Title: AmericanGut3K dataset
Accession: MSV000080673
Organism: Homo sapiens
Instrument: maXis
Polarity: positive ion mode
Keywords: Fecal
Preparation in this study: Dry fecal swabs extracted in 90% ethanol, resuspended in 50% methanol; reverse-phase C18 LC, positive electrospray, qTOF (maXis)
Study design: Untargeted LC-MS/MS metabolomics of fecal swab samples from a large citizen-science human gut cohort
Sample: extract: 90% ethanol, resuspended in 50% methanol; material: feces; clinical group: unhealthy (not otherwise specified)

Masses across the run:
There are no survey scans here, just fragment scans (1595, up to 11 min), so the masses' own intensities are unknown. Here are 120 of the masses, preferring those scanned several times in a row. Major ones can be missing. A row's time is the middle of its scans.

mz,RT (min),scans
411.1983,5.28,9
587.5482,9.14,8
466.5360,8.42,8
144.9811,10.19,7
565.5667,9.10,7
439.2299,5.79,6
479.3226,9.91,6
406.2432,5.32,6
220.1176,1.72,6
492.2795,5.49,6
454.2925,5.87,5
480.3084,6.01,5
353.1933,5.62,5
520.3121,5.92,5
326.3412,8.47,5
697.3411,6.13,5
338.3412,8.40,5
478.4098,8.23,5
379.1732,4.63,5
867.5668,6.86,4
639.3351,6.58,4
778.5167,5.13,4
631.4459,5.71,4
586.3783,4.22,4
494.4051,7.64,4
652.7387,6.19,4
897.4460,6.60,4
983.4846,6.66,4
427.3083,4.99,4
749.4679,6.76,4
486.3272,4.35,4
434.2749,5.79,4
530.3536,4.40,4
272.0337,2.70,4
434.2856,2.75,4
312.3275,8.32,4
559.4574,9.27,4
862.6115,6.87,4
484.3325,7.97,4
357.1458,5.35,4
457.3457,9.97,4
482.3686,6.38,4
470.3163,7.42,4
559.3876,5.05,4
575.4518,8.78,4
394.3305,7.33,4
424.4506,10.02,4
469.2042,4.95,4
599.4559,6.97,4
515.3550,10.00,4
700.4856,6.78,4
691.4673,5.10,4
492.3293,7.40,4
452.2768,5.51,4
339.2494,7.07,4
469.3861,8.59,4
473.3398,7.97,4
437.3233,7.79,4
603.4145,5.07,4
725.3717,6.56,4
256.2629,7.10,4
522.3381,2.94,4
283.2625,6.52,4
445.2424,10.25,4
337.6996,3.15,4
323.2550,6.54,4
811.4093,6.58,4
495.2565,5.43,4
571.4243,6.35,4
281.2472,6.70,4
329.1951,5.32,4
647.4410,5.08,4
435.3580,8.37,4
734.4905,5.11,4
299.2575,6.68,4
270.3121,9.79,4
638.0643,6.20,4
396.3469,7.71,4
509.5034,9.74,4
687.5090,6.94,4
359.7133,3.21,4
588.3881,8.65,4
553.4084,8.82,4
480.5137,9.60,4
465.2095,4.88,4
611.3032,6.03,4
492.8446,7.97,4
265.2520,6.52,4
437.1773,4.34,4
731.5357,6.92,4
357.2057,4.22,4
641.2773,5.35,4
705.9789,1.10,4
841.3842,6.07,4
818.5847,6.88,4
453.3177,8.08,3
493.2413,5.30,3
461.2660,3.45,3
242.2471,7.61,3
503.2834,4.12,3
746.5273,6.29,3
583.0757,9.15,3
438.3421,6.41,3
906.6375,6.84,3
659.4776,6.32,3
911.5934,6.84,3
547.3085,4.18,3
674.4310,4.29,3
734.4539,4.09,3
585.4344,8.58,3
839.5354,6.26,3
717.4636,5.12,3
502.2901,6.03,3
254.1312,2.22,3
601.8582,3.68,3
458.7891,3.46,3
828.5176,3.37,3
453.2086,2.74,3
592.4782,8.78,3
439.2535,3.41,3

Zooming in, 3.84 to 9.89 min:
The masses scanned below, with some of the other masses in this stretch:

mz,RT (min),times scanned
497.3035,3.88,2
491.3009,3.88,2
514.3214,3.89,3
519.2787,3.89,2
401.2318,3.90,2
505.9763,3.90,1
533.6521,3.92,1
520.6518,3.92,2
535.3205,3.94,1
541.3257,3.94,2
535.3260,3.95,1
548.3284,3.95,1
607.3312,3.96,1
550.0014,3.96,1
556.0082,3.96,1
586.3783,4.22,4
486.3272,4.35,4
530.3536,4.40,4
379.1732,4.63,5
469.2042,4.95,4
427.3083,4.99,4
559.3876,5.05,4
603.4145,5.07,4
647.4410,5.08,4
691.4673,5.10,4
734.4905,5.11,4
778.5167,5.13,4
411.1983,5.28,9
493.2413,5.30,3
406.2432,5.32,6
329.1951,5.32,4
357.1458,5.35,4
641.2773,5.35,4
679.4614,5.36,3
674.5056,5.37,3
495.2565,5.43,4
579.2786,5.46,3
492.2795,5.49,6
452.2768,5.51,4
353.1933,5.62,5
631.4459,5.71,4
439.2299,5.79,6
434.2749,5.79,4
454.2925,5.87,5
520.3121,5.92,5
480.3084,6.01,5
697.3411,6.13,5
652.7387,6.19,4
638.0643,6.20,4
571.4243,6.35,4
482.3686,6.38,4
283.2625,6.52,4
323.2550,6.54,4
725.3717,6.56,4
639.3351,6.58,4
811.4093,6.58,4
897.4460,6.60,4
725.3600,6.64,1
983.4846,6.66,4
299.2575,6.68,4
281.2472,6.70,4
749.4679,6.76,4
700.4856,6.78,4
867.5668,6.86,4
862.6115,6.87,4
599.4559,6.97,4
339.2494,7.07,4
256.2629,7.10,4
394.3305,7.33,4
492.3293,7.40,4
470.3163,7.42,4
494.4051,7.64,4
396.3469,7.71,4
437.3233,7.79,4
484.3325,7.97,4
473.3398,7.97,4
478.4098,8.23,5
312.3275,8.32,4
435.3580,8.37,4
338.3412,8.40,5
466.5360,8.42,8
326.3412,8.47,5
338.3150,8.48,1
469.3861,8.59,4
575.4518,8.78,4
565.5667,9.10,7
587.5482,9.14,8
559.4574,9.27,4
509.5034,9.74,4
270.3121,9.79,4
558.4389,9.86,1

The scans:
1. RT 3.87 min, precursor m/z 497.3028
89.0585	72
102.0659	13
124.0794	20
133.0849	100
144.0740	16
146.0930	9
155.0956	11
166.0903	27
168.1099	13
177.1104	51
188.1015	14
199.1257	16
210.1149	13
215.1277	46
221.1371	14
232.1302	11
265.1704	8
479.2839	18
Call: Small ions: 89.0585 C4H9O2+.

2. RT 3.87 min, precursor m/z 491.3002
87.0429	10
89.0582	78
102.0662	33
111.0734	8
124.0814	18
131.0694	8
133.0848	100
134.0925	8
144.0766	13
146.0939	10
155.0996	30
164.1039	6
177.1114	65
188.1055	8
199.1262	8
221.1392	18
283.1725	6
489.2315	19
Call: Best ion formula, uncertain: C28H43O7+. A better scan would help confirm this.
Peaks:
m/z 131.0694 C6H11O3+
m/z 87.0429 C4H7O2+

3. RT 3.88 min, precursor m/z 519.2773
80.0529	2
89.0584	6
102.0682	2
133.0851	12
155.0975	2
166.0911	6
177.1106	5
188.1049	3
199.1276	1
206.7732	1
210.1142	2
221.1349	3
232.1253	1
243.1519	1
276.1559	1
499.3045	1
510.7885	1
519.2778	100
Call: Best ion formula, uncertain: C25H43O11+. A better scan would help confirm this.

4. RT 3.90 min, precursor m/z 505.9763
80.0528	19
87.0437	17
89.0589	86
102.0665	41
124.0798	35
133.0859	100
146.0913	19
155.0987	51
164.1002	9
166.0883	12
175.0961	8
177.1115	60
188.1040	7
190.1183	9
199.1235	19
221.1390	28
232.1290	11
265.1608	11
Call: Small ions: 146.0913 C5H12N3O2+, 89.0589 C4H9O2+, 87.0437 C4H7O2+.

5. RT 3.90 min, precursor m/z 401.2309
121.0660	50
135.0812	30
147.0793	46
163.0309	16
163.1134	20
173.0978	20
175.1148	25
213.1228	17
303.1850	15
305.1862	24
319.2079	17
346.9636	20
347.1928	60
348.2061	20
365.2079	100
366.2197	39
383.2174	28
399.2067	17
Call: The ion is C24H33O5+. A better scan would help confirm this. Some main peaks are unassigned, so the spectrum may be mixed.

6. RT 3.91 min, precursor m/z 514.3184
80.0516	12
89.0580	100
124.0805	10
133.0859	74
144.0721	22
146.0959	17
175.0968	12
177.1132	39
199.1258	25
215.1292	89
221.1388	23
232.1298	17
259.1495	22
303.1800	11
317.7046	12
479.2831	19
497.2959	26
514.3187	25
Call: The ion is C23H48NO11+.
Peaks:
m/z 514.3187 precursor
m/z 497.2959 C23H45O11+
m/z 479.2831 C23H43O10+
m/z 221.1388 C10H21O5+
m/z 215.1292 C14H17NO+•
m/z 175.0968 C8H15O4+
m/z 133.0859 C6H13O3+

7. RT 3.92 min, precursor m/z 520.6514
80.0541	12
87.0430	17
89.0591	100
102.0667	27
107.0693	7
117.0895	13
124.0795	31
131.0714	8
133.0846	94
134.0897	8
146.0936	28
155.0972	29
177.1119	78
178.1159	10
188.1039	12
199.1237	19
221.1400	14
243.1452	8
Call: Small ions: 107.0693 C4H11O3+, 89.0591 C4H9O2+, 87.0430 C4H7O2+.

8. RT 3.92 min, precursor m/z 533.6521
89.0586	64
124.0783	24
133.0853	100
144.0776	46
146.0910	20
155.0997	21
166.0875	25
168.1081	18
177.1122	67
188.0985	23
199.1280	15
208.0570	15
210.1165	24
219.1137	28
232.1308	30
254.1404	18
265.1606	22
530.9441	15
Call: Small ions: 89.0586 C4H9O2+.

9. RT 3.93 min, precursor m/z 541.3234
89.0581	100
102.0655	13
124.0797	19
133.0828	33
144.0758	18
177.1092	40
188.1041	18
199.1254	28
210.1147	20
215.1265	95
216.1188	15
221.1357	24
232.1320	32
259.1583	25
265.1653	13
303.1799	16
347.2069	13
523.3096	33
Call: The ion is C25H49O12+. A better scan would help confirm this. Some main peaks are unassigned, so the spectrum may be mixed.

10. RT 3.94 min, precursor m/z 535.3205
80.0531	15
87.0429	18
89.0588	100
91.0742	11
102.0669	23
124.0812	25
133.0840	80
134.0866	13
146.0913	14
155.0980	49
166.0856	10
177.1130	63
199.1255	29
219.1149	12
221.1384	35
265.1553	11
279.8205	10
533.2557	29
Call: Small ions: 146.0913 C5H12N3O2+, 91.0742 C4H11O2+, 89.0588 C4H9O2+, 87.0429 C4H7O2+.

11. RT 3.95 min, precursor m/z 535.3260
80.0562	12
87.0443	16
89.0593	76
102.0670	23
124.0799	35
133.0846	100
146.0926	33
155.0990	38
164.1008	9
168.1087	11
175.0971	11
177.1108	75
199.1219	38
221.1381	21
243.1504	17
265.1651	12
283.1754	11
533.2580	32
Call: Small ions: 89.0593 C4H9O2+, 87.0443 C4H7O2+.

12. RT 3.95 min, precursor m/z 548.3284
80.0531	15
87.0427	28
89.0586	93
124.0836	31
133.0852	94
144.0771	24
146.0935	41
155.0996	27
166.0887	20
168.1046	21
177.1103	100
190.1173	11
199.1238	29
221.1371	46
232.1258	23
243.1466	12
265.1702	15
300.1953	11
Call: Best ion formula, uncertain: C23H50NO13+. A better scan would help confirm this.

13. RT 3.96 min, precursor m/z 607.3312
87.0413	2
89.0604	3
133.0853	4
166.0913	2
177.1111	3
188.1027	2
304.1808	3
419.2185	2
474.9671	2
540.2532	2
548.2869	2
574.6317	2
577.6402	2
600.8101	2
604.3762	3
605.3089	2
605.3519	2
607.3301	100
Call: The ion is C29H51O13+. A better scan would help confirm this.

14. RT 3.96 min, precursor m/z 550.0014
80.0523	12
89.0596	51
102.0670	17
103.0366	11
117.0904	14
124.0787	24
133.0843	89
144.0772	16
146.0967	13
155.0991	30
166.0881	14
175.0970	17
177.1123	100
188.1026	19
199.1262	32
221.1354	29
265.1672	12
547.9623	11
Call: Small ions: 146.0967 C10H12N+, 89.0596 C4H9O2+.

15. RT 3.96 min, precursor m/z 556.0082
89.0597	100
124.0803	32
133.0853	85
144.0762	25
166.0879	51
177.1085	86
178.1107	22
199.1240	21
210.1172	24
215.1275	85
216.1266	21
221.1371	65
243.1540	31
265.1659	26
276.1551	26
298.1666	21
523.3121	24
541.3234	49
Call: Small ions: 144.0762 C5H10N3O2+, 89.0597 C4H9O2+.

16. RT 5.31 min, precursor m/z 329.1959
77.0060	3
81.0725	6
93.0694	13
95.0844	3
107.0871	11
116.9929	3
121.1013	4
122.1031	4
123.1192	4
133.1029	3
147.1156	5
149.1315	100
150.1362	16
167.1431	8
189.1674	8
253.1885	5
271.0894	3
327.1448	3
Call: C17H29O6+; most likely C17H28O6 as [M+H]+. No structure assigned. A better scan would help confirm this.
Peaks:
m/z 167.1431 C11H19O+
m/z 149.1315 C11H17+
m/z 147.1156 C11H15+
m/z 121.1013 C9H13+
m/z 93.0694 C7H9+

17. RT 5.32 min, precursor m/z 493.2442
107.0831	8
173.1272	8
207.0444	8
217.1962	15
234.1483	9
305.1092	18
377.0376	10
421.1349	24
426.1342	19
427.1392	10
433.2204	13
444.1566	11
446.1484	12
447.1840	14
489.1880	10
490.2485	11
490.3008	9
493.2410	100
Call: Best ion formula, uncertain: C24H38NaO9+. A better scan would help confirm this.

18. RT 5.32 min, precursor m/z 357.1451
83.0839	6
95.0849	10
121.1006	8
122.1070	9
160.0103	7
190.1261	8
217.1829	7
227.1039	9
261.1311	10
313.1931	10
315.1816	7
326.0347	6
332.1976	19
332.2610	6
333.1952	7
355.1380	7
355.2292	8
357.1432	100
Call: Small ions: 121.1006 C9H13+, 95.0849 C7H11+.

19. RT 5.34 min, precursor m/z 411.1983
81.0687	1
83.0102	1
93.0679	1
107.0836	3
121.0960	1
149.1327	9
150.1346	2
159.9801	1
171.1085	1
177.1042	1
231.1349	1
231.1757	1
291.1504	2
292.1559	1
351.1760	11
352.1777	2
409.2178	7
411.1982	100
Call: Best ion formula, uncertain: C19H32NaO8+. A better scan would help confirm this.
Peaks:
m/z 411.1982 precursor
m/z 351.1760 C17H28NaO6+
m/z 231.1349 C13H20NaO2+
m/z 149.1327 C11H17+
m/z 83.0102 C2H4NaO2+
m/z 81.0687 C6H9+

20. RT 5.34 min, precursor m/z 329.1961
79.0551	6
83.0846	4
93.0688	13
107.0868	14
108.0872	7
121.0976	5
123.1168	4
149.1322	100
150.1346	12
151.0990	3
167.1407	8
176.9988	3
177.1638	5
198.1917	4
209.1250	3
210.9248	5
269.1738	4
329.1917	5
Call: C17H29O6+; most likely C17H28O6 as [M+H]+. No structure assigned. A better scan would help confirm this.
Peaks:
m/z 329.1917 precursor
m/z 269.1738 C15H25O4+
m/z 177.1638 C13H21+
m/z 149.1322 C11H17+
m/z 93.0688 C7H9+

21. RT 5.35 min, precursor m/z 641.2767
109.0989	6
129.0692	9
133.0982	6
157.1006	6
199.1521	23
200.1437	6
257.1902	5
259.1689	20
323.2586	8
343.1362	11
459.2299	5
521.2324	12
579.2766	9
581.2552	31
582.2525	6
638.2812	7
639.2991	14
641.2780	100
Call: Losses from the precursor: C2H4O2 to 581.2552. Small ions: 157.1006 C12H13+, 129.0692 C10H9+.

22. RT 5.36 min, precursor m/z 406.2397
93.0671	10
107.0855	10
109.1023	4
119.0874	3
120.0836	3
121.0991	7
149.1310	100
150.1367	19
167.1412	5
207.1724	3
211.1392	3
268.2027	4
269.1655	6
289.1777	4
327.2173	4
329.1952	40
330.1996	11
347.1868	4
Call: Best ion formula, uncertain: C23H36NO3S+. A better scan would help confirm this.

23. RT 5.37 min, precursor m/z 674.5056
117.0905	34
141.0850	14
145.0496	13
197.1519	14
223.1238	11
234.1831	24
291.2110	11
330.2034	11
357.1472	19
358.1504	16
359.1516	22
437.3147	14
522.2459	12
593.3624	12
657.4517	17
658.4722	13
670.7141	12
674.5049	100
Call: Best ion formula, uncertain: C33H72NO12+. A better scan would help confirm this.

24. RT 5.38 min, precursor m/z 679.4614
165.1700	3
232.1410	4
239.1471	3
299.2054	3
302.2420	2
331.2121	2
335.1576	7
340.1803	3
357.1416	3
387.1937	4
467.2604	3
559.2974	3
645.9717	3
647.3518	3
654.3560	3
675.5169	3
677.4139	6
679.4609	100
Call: Best ion formula, uncertain: C33H68NaO12+. This ion alone may not settle the call.

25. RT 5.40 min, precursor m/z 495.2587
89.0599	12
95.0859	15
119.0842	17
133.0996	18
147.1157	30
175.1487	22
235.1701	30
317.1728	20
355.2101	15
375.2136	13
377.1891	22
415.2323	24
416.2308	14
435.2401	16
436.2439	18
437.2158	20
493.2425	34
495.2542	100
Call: Best ion formula, uncertain: C26H39O9+.

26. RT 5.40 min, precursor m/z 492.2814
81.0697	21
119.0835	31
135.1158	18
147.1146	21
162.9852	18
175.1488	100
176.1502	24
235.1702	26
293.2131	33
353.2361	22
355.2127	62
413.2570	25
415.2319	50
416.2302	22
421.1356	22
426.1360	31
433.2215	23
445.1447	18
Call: The ion is C23H42NO10+. A better scan would help confirm this.

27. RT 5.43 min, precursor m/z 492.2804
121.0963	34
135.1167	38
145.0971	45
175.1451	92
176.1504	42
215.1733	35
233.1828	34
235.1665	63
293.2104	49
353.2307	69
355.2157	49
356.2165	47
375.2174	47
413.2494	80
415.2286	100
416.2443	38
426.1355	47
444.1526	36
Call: Best ion formula, uncertain: C23H42NO10+. A better scan would help confirm this. Some main peaks are unassigned, so the spectrum may be mixed.

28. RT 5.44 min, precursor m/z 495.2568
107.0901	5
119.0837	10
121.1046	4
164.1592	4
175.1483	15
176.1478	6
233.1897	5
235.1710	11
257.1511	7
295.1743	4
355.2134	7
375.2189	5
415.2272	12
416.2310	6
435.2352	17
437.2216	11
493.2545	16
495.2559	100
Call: Best ion formula, uncertain: C24H40NaO9+. A better scan would help confirm this.

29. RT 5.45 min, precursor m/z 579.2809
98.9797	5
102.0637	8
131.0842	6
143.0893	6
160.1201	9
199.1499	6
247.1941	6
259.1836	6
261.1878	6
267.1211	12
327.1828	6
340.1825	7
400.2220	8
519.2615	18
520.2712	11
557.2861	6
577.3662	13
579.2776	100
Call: Best ion formula, uncertain: C28H44NaO11+. A better scan would help confirm this.

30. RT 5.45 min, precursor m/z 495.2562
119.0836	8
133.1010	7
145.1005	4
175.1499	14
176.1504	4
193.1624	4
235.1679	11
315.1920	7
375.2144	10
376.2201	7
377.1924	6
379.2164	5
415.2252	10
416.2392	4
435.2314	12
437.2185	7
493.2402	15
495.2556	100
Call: Best ion formula, uncertain: C24H40NaO9+.

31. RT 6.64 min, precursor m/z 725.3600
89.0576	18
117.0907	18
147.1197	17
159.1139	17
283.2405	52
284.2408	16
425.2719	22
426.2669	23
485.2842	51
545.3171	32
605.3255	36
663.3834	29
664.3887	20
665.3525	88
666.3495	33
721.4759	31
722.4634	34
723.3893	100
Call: No confident match or formula.

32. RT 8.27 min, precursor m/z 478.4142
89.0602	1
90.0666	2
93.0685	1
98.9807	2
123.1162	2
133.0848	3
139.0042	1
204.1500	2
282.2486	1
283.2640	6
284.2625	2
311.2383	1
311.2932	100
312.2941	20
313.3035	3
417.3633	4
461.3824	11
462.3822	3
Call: The ion is C26H56NO6+. Some main peaks are unassigned, so the spectrum may be mixed.

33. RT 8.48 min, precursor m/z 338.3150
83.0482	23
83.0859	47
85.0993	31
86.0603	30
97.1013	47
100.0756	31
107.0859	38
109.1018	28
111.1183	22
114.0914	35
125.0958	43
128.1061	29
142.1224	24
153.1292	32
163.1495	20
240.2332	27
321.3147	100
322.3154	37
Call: Small ions: 114.0914 C6H12NO+, 109.1018 C8H13+, 107.0859 C8H11+, 97.1013 C7H13+, 86.0603 C4H8NO+, 83.0859 C6H11+. Formula candidates: C20H40N3O+, score 0.09.

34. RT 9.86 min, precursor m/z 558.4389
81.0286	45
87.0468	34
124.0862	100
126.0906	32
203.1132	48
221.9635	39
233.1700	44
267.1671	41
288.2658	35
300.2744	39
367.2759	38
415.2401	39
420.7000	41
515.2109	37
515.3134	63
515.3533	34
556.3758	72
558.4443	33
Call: Small ions: 124.0862 C6H10N3+.

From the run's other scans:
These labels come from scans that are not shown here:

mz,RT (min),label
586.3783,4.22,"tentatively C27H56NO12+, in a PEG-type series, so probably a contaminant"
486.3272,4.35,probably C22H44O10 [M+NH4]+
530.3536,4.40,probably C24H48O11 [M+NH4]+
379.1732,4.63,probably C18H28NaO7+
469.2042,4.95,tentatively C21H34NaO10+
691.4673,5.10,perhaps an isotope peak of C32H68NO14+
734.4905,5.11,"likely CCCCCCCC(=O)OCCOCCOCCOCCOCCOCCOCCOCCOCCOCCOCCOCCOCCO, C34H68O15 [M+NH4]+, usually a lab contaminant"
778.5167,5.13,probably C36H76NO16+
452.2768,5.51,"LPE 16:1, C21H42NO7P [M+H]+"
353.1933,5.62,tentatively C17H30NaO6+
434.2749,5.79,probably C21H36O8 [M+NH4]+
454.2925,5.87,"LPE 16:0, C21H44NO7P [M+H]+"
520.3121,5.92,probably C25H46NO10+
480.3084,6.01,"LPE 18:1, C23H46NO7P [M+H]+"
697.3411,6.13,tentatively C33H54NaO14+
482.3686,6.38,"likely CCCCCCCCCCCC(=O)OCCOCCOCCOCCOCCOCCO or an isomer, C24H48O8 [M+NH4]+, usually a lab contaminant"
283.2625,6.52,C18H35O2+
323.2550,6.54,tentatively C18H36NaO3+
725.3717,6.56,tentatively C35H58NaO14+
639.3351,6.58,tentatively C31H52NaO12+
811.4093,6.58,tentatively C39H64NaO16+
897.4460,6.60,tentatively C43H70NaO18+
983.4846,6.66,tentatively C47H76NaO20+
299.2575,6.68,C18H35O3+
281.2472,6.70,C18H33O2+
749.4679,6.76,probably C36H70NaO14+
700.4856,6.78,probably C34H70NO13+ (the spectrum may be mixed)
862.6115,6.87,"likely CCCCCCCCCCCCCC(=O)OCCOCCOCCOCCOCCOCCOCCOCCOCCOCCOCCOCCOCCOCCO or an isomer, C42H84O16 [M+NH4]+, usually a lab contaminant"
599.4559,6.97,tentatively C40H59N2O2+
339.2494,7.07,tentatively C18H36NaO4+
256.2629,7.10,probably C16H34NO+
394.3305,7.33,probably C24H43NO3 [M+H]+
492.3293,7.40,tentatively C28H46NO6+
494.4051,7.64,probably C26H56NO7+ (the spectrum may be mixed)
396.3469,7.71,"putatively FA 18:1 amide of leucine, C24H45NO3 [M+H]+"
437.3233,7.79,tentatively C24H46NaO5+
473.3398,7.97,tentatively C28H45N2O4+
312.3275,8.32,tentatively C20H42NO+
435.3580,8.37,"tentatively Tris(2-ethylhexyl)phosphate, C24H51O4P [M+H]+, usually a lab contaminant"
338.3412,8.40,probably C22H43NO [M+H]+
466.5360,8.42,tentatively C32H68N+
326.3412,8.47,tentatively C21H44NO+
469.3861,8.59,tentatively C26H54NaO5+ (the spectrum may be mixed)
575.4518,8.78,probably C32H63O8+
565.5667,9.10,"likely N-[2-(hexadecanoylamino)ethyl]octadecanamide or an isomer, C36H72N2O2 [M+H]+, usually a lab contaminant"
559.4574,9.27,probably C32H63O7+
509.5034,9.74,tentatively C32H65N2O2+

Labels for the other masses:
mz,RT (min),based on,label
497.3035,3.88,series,"probably an ethoxylated polymer, in a series with steps of C2H4O"
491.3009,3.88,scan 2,"tentatively C28H43O7+, in a PEG-type series, so probably a contaminant"
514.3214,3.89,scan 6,C23H48NO11+
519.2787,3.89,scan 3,"tentatively C25H43O11+, in a PEG-type series, so probably a contaminant"
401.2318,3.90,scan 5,probably C24H33O5+ (the spectrum may be mixed)
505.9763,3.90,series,"probably an ethoxylated polymer, in a series with steps of C2H4O"
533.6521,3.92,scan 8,not assigned
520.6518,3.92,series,"probably an ethoxylated polymer, in a series with steps of C2H4O"
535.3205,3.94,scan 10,not assigned
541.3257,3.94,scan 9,"probably C25H49O12+ (the spectrum may be mixed), in a PEG-type series, so probably a contaminant"
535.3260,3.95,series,"probably an ethoxylated polymer, in a series with steps of C2H4O"
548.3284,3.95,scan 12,tentatively C23H50NO13+
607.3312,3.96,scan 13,"probably C29H51O13+, in a PEG-type series, so probably a contaminant"
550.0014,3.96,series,"probably an ethoxylated polymer, in a series with steps of C2H4O"
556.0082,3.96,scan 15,not assigned
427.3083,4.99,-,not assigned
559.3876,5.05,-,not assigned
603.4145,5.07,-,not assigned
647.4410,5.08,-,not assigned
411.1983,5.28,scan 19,tentatively C19H32NaO8+
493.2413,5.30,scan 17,tentatively C24H38NaO9+
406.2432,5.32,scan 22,tentatively C23H36NO3S+
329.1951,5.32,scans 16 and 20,probably C17H28O6 [M+H]+
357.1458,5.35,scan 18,not assigned
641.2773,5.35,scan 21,not assigned
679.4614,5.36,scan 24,tentatively C33H68NaO12+
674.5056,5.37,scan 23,tentatively C33H72NO12+
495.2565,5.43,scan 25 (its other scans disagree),tentatively C26H39O9+
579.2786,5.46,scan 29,tentatively C28H44NaO11+
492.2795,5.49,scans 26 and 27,probably C23H42NO10+
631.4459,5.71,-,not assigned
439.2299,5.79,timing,probably [M+Na]+ of the molecule that gives 434.2749 (C21H36O8)
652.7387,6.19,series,"probably an ethoxylated polymer, in a series with steps of C2H4O"
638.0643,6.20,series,"probably an ethoxylated polymer, in a series with steps of C2H4O"
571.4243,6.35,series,"probably an ethoxylated polymer, in a series with steps of C2H4O"
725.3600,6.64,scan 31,not assigned
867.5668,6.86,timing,"probably [M+Na]+ of the molecule that gives 862.6115 (C42H84O16), usually a lab contaminant"
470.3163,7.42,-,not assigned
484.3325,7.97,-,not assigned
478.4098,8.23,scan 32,probably C26H56NO6+ (the spectrum may be mixed)
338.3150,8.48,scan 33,not assigned
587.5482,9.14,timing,"probably [M+Na]+ of the molecule that gives 565.5667 (likely N-[2-(hexadecanoylamino)ethyl]octadecanamide or an isomer), usually a lab contaminant"
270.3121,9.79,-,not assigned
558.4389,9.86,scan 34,not assigned

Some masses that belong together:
- At 5.79 min, 2 masses probably come from one molecule, C21H36O8: 434.2749 [M+NH4]+ and 439.2299 [M+Na]+.
- At 6.87 min, 2 masses probably come from one molecule, likely CCCCCCCCCCCCCC(=O)OCCOCCOCCOCCOCCOCCOCCOCCOCCOCCOCCOCCOCCOCCO or an isomer (C42H84O16), usually a lab contaminant: 862.6115 [M+NH4]+ and 867.5668 [M+Na]+.
- At 9.10 min, 2 masses probably come from one molecule, likely N-[2-(hexadecanoylamino)ethyl]octadecanamide or an isomer (C36H72N2O2), usually a lab contaminant: 565.5667 [M+H]+ and 587.5482 [M+Na]+.